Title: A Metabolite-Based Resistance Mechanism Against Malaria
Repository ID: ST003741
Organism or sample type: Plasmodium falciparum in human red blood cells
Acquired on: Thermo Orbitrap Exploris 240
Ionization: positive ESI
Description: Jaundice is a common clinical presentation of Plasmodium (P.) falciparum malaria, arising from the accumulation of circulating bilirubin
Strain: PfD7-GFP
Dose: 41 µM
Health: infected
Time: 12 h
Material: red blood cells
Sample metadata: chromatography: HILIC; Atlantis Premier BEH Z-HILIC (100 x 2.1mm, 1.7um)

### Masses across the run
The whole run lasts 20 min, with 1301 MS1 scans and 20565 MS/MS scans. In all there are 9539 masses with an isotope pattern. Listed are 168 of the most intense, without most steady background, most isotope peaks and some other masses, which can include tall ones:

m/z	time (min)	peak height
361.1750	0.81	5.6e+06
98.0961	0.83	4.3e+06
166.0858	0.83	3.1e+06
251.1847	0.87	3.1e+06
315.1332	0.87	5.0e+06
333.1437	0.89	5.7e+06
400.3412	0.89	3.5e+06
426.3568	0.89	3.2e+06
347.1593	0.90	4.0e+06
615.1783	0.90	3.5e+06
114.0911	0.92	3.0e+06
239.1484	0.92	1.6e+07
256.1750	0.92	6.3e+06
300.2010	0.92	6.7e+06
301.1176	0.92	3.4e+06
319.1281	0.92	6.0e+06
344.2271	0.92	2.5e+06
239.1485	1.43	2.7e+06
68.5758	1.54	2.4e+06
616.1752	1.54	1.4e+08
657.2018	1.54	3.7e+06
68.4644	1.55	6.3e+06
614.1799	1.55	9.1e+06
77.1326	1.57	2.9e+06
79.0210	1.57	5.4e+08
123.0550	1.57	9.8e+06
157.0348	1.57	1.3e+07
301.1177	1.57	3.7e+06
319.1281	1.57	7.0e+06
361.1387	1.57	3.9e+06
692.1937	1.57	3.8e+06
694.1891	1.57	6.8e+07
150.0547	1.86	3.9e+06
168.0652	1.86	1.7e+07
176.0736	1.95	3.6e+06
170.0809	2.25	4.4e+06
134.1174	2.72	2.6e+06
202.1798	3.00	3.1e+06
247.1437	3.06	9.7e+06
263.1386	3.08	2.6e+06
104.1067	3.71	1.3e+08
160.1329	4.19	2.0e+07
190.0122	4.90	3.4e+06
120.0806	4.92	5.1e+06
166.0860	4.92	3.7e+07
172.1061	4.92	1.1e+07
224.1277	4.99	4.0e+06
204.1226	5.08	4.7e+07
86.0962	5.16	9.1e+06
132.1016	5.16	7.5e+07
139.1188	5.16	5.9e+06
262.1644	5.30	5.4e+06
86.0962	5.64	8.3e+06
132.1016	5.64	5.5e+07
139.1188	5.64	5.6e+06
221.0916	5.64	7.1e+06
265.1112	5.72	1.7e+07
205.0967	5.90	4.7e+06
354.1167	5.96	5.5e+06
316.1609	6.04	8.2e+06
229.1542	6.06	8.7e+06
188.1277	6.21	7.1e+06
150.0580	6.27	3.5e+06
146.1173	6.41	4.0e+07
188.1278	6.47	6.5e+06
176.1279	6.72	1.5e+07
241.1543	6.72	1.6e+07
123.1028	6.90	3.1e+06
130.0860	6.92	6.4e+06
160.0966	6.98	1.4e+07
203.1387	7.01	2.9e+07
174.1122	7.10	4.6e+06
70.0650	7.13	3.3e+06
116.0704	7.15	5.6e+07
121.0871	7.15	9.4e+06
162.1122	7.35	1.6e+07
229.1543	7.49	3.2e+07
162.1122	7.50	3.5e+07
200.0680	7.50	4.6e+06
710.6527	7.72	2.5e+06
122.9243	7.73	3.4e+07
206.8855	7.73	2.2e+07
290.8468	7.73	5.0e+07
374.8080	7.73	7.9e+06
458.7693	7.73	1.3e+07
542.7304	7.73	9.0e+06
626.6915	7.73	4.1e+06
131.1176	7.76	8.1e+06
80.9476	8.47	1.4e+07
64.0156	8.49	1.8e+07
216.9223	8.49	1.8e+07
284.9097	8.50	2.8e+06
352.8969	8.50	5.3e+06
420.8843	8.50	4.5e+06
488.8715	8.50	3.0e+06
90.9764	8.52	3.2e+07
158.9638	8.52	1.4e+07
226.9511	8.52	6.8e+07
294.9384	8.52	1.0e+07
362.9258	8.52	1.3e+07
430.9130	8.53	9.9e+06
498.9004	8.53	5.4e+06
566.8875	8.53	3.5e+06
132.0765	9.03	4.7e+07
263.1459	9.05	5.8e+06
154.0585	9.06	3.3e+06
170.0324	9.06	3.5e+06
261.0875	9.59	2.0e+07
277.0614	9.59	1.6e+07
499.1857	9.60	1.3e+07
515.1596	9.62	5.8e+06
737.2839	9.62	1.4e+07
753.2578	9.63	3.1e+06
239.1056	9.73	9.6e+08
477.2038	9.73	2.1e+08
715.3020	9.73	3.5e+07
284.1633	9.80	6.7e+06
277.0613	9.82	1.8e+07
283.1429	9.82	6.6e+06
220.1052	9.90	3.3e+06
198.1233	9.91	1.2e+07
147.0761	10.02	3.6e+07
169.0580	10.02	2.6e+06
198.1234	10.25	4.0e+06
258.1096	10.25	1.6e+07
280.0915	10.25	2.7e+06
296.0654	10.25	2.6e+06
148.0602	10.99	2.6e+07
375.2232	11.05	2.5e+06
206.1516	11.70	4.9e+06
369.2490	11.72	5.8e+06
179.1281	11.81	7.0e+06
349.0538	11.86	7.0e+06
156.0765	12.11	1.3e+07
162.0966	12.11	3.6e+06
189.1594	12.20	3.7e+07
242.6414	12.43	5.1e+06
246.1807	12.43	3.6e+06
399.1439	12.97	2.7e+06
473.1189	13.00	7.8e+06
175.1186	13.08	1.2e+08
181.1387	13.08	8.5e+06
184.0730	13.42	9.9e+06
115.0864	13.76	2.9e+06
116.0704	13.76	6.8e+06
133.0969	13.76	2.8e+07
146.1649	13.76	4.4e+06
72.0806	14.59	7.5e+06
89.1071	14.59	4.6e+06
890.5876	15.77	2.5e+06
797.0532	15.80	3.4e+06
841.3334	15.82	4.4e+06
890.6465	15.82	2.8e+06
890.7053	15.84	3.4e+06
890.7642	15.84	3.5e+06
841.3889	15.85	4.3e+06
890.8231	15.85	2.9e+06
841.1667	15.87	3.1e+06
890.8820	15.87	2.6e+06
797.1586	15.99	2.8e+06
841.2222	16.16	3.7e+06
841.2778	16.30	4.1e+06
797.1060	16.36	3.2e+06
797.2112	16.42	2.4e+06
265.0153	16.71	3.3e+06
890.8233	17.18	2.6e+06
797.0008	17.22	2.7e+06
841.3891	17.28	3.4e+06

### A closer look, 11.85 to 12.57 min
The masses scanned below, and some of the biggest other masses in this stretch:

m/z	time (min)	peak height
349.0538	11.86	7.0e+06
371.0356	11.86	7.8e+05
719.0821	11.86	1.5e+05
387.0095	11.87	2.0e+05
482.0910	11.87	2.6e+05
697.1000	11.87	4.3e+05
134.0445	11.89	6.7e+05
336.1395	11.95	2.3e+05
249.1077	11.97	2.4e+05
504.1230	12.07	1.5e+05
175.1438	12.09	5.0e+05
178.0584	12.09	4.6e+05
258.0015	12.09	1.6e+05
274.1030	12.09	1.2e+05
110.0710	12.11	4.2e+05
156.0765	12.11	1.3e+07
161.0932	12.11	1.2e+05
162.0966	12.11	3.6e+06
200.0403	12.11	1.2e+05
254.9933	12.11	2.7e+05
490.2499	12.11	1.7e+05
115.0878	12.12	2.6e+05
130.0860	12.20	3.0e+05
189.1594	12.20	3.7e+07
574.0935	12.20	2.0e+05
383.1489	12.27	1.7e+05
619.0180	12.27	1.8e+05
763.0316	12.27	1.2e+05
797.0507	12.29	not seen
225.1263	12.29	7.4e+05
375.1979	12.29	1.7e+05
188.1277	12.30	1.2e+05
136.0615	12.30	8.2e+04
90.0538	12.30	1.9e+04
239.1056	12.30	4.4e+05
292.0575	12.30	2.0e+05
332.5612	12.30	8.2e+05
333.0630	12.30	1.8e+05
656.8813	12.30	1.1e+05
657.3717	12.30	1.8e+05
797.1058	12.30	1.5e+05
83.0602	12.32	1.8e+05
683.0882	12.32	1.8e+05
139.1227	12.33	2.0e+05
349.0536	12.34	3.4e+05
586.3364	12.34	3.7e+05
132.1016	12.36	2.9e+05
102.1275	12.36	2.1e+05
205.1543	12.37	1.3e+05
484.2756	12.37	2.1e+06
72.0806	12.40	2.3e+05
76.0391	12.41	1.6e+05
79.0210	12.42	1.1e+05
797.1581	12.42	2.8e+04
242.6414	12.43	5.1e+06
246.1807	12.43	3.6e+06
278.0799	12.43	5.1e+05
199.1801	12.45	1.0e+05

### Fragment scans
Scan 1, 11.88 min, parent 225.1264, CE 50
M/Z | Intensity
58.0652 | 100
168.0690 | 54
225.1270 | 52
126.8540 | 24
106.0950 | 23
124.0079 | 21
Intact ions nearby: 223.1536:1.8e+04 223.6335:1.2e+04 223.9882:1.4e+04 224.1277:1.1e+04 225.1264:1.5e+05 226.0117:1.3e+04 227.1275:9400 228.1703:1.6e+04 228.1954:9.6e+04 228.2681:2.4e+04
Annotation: C8H21N2O3S+; most likely C8H20N2O3S as [M+H]+. No structure assigned. Estimated probability 0.78.
Peak formulas, by exact mass: 58.0652: C3H8N+ (loss of C5H13NO3S); 168.0690: C5H14NO3S+ (loss of C3H7N); 225.1270: C8H21N2O3S+ (precursor)

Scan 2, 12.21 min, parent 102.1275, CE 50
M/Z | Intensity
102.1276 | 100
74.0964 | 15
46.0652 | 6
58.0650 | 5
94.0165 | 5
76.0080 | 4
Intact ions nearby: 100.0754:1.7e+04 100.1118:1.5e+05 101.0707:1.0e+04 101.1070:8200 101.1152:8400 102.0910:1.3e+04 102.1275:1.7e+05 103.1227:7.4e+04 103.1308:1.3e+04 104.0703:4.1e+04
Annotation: C6H16N+; most likely C6H15N as [M+H]+. No structure assigned. Estimated probability 0.83. Class: Organonitrogen compounds.
Peak formulas, by exact mass: 46.0652: C2H8N+ (loss of C4H8); 58.0650: C3H8N+ (loss of C3H8); 74.0964: C4H12N+ (loss of C2H4); 102.1276: C6H16N+ (precursor)
Possible structures for C6H15N [M+H]+ (probability): 41% Triethylamine, CCN(CC)CC; 19% hexylamine, CCCCCCN; 5% methanidyl(pentan-2-yl)azanium, [CH2-][NH2+]C(C)CCC; 35% something else

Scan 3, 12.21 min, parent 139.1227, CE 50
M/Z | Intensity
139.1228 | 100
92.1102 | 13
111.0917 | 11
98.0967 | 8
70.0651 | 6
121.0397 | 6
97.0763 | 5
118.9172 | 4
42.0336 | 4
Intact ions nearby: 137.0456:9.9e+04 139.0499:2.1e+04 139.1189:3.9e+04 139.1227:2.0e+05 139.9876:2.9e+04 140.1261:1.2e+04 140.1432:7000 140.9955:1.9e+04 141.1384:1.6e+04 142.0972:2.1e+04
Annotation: Composition C8H15N2+; not identified further. Estimated probability 0.99.
Peak formulas, by exact mass: 42.0336: C2H4N+ (loss of C6H11N); 70.0651: C4H8N+ (loss of C4H7N); 97.0763: C5H9N2+ (loss of C3H6); 98.0967: C6H12N+ (loss of C2H3N); 111.0917: C6H11N2+ (loss of C2H4); 139.1228: C8H15N2+ (precursor)

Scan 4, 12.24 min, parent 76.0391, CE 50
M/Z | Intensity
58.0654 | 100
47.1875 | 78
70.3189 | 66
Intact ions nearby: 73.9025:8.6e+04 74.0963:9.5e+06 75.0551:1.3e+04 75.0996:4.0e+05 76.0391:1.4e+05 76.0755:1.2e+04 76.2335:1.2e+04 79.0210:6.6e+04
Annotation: Best ion formula, uncertain: C2H6NO2+. This scan alone may not settle the call. Much of the strong signal is not assigned to this ion.

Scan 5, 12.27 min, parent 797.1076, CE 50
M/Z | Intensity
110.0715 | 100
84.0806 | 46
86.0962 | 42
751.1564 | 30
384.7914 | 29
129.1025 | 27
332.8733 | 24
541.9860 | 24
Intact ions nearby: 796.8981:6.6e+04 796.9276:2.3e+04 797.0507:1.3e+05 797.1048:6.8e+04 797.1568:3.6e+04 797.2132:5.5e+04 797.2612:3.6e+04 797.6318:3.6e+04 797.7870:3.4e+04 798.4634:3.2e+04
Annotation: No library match. No confident formula. Fragments with one fitting formula: 129.1025 C6H13N2O+, 110.0715 C5H8N3+, 86.0962 C5H12N+, 84.0806 C5H10N+. The spectrum may be mixed.

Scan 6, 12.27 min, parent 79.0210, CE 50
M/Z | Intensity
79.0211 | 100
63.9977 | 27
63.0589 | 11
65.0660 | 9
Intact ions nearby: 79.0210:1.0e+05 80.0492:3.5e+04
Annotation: [M+H]+ of C2H6OS; a weak lead is Dimethyl sulfoxide, C[S+](C)[O-] or something close to it. Estimated probability 0.53.
Possible structures for C2H6OS [M+H]+ (probability): 48% Dimethyl sulfoxide, C[S+](C)[O-]; 7% 2-Mercaptoethanol, OCCS; 4% 1-sulfanylethanol, CC(O)S; 41% something else

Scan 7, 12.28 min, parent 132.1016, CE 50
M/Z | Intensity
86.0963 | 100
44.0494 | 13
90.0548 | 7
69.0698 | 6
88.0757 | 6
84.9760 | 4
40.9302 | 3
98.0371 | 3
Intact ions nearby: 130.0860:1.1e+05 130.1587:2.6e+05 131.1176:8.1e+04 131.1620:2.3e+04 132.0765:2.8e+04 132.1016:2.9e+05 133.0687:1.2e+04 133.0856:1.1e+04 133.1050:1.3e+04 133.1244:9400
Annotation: [M+H]+ of C6H13NO2; probably Leucine, CC(C)CC(N)C(=O)O or a near isomer. Estimated probability 0.81. Class: Carboxylic acids and derivatives.
Peak formulas, by exact mass: 44.0494: C2H6N+ (loss of C4H8O2); 69.0698: C5H9+ (loss of CH5NO2); 86.0963: C5H12N+ (loss of CH2O2); 88.0757: C4H10NO+ (loss of C2H4O); 90.0548: C3H8NO2+ (loss of C3H6)

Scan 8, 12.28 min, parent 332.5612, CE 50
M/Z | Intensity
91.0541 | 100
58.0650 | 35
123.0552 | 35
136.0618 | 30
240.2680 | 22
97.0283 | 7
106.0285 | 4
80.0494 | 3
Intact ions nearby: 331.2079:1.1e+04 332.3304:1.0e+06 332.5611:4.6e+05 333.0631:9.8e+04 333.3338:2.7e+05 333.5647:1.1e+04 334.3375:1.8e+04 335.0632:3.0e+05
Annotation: Reads as multiply charged ion. This ion alone may not settle the call. Estimated probability 0.90. The spectrum may be mixed.

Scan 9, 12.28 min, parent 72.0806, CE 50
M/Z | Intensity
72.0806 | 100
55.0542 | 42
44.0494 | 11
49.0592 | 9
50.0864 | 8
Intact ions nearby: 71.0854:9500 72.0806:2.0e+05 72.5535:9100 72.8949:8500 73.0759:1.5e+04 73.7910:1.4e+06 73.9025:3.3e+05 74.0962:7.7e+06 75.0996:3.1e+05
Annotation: C4H10N+; most likely C4H9N as [M+H]+. No structure assigned. Estimated probability 0.87.
Peak formulas, by exact mass: 44.0494: C2H6N+ (loss of C2H4); 55.0542: C4H7+ (loss of NH3); 72.0806: C4H10N+ (precursor)
Possible structures (probability): 22% Pyrrolidine, C1CCNC1 as [M+H]+; 3% 1-aminobutan-2-ol, CCC(O)CN as [M+H-H2O]+; 75% something else

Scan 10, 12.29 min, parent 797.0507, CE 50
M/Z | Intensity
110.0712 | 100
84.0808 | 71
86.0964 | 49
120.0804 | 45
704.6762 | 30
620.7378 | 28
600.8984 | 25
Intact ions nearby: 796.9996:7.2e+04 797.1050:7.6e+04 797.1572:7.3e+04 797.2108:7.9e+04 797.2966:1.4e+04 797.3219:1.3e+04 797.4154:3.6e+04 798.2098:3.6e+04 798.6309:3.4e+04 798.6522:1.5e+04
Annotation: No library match. No confident formula. Fragments with one fitting formula: 120.0804 C8H10N+, 110.0712 C5H8N3+, 86.0964 C5H12N+, 84.0808 C5H10N+.

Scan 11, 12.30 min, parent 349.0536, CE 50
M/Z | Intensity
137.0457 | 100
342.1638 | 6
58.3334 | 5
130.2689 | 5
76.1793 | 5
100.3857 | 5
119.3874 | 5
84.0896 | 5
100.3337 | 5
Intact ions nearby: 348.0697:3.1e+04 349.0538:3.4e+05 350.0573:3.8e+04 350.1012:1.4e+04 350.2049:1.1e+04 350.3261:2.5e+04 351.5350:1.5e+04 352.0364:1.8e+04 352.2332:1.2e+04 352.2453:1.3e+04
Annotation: [M+H]+ of C10H13N4O8P; a weak lead is Inosine-5'-monophosphate, O=c1nc[nH]c2c1ncn2C1OC(COP(=O)(O)O)C(O)C1O or something close to it. Estimated probability 0.53.
Peak formulas, by exact mass: 137.0457: C5H5N4O+
Possible structures for C10H13N4O8P [M+H]+ (probability): 48% Inosine-5'-monophosphate, O=c1nc[nH]c2c1ncn2C1OC(COP(=O)(O)O)C(O)C1O; 4% Inosine 2'-phosphate, O=c1nc[nH]c2c1ncn2C1OC(CO)C(O)C1OP(=O)(O)O; 3% inosine 3'-monophosphate, O=P(O)(O)OC1C(CO)OC(n2cnc3c(O)ncnc32)C1O; 45% something else

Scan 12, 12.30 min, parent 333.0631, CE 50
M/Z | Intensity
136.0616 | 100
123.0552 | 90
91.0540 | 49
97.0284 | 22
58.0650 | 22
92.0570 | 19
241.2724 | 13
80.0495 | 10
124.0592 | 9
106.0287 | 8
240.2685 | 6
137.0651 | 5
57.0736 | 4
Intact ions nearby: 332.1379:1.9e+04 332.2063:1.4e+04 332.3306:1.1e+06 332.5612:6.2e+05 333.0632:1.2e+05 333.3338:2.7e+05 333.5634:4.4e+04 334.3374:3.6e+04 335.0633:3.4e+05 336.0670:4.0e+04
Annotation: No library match. No confident formula. Fragments with one fitting formula: 123.0552 C6H7N2O+, 97.0284 C5H5O2+, 91.0540 C7H7+, 80.0495 C5H6N+, 58.0650 C3H8N+. The spectrum may be mixed.

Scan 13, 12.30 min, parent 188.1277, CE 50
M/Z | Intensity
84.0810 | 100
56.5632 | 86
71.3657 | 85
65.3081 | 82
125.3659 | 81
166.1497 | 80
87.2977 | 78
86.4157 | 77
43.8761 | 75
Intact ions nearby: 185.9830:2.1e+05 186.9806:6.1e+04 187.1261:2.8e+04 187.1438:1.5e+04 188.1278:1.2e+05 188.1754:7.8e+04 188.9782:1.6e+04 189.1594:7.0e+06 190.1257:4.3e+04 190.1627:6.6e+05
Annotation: Composition C9H18NO3+; not identified further. This scan alone may not settle the call. Much of the strong signal is not assigned to this ion.

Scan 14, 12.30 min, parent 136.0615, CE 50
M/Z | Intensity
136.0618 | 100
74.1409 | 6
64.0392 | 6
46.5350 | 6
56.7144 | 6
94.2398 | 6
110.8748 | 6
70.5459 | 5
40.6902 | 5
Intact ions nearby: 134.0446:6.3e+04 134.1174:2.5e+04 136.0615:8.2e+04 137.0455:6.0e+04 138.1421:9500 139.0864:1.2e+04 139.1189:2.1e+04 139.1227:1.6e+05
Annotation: Best ion formula, uncertain: C5H6N5+. This scan alone may not settle the call.

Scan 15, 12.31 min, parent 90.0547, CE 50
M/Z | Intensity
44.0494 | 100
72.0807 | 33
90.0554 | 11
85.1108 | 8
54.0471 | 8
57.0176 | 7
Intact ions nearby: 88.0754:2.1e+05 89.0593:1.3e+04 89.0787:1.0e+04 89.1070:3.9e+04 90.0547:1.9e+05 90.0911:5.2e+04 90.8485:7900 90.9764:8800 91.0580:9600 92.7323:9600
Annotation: C3H8NO2+; most likely C3H7NO2 as [M+H]+. No structure assigned. Estimated probability 0.83.
Peak formulas, by exact mass: 44.0494: C2H6N+ (loss of CH2O2); 90.0554: C3H8NO2+ (precursor)
Possible structures for C3H7NO2 [M+H]+ (probability): 37% Sarcosine, CNCC(=O)O; 4% beta-Alanine, NCCC(=O)O; 59% something else

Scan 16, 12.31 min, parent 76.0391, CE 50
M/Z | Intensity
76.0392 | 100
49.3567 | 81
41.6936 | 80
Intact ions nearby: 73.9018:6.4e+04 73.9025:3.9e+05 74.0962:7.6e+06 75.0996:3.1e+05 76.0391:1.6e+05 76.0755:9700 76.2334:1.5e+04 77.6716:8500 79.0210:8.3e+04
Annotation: Composition C2H6NO2+; not identified further. May be an in-source fragment. Much of the strong signal is not assigned to this ion.

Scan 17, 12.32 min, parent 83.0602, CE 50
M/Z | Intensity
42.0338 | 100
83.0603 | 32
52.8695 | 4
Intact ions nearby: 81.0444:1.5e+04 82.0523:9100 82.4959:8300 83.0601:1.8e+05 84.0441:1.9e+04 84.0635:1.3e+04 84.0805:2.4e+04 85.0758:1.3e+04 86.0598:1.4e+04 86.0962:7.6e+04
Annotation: Composition C4H7N2+; not identified further. This scan alone may not settle the call. Estimated probability 0.98.
Peak formulas, by exact mass: 42.0338: C2H4N+ (loss of C2H3N); 83.0603: C4H7N2+ (precursor)

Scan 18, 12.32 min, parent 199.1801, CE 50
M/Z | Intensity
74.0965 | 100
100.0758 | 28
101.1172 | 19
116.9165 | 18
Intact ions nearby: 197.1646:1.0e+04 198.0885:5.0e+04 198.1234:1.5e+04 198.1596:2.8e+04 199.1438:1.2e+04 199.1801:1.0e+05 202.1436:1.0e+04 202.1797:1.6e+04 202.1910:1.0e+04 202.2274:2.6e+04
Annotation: C11H23N2O+; most likely C11H22N2O as [M+H]+. No structure assigned. Estimated probability 0.88. Class: Organic carbonic acids and derivatives.
Peak formulas, by exact mass: 74.0965: C4H12N+ (loss of C7H11NO); 100.0758: C5H10NO+ (loss of C6H13N)
Possible structures for C11H22N2O [M+H]+ (probability): 37% 3-cyclohexyl-1,1-diethylurea, CCN(CC)C(=O)NC1CCCCC1; 63% something else

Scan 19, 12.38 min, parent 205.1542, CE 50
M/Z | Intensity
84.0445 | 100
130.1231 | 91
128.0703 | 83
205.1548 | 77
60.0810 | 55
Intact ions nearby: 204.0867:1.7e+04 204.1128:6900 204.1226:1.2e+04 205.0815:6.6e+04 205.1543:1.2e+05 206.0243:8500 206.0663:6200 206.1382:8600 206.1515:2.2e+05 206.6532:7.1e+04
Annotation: Composition C9H21N2O3+; not identified further. Estimated probability 0.98. Class: Carboxylic acids and derivatives.
Peak formulas, by exact mass: 60.0810: C3H10N+ (loss of C6H11NO3); 84.0445: C4H6NO+; 128.0703: C6H10NO2+; 130.1231: C7H16NO+ (loss of C2H5NO2); 205.1548: C9H21N2O3+ (precursor)

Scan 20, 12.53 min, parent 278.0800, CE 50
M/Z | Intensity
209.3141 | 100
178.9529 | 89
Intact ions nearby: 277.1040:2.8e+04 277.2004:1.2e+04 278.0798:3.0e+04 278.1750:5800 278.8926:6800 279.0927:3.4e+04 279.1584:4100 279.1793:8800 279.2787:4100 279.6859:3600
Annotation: Composition C9H16N3O5S+; not identified further. This scan alone may not settle the call. Much of the strong signal is not assigned to this ion.

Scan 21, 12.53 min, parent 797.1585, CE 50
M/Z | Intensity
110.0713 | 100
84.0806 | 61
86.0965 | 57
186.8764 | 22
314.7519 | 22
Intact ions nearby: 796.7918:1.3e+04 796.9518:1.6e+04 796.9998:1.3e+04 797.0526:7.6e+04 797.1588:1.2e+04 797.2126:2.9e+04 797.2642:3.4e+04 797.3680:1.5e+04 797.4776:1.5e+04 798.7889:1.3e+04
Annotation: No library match. No confident formula. Fragments with one fitting formula: 110.0713 C5H8N3+, 86.0965 C5H12N+, 84.0806 C5H10N+. The spectrum may be mixed.

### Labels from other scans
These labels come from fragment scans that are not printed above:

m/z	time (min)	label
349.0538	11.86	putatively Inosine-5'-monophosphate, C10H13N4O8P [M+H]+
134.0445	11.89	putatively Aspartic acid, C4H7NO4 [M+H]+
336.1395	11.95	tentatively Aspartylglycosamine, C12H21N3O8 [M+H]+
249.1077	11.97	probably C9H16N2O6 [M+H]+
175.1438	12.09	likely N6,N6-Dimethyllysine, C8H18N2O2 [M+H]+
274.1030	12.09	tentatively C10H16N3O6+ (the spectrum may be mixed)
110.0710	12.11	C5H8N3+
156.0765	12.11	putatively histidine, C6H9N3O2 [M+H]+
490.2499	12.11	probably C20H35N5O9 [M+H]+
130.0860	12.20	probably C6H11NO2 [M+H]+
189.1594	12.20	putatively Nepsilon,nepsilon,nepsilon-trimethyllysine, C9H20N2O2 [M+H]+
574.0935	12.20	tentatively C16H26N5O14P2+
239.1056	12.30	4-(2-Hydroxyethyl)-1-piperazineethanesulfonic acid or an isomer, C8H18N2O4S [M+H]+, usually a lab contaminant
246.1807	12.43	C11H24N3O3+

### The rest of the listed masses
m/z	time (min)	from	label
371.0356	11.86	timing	probably [M+Na]+ of the molecule that gives 349.0538 (putatively Inosine-5'-monophosphate)
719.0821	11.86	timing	probably [2M+Na]+ of the molecule that gives 349.0538 (putatively Inosine-5'-monophosphate)
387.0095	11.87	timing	probably [M+K]+ of the molecule that gives 349.0538 (putatively Inosine-5'-monophosphate)
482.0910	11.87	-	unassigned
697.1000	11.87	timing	probably [2M+H]+ of the molecule that gives 349.0538 (putatively Inosine-5'-monophosphate)
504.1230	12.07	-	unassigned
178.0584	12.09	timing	probably [M+Na]+ of the molecule that gives 156.0765 (putatively histidine)
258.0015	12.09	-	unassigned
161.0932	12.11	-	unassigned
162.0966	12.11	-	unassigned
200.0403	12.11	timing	probably [M+2Na-H]+ of the molecule that gives 156.0765 (putatively histidine)
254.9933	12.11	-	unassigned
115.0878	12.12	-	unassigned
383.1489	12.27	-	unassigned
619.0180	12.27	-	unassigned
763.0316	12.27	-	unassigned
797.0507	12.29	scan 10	unassigned
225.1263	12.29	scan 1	probably C8H20N2O3S [M+H]+
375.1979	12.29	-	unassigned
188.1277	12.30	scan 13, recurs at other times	probably C9H18NO3+ (the spectrum may be mixed) (perhaps background, or a peak's tail)
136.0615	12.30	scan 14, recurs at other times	tentatively C5H6N5+ (perhaps background, or a peak's tail)
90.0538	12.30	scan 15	probably C3H7NO2 [M+H]+
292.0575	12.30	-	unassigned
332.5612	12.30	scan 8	probably a multiply charged ion
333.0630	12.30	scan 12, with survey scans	probably an isotope peak of 332.5612
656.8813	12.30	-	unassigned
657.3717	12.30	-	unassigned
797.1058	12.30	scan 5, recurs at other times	unassigned (perhaps background, or a peak's tail)
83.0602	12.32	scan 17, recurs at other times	probably C4H7N2+ (perhaps background, or a peak's tail)
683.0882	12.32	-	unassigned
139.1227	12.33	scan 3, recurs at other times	C8H15N2+ (perhaps background, or a peak's tail)
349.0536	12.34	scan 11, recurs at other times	tentatively Inosine-5'-monophosphate or an isomer, C10H13N4O8P [M+H]+ (perhaps background, or a peak's tail)
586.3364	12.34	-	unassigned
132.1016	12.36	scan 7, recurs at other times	likely Leucine or an isomer, C6H13NO2 [M+H]+ (perhaps background, or a peak's tail)
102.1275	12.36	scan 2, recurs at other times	probably C6H15N [M+H]+ (perhaps background, or a peak's tail)
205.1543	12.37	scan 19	C9H21N2O3+
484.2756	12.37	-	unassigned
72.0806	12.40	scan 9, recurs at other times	probably C4H9N [M+H]+ (perhaps background, or a peak's tail)
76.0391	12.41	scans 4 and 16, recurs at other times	tentatively C2H6NO2+ (the spectrum may be mixed) (perhaps background, or a peak's tail)
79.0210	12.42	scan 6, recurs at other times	tentatively Dimethyl sulfoxide or an isomer, C2H6OS [M+H]+, usually a lab contaminant (perhaps background, or a peak's tail)
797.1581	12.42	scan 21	unassigned
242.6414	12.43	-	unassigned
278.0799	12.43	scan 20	probably C9H16N3O5S+ (the spectrum may be mixed)
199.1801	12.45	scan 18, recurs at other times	probably C11H22N2O [M+H]+ (perhaps background, or a peak's tail)

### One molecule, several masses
- At 11.86 min, 5 masses probably come from one molecule, putatively Inosine-5'-monophosphate (C10H13N4O8P): 349.0538 [M+H]+, 371.0356 [M+Na]+, 387.0095 [M+K]+, 697.1000 [2M+H]+ and 719.0821 [2M+Na]+.
- At 12.11 min, 3 masses probably come from one molecule, putatively histidine (C6H9N3O2): 156.0765 [M+H]+, 178.0584 [M+Na]+ and 200.0403 [M+2Na-H]+.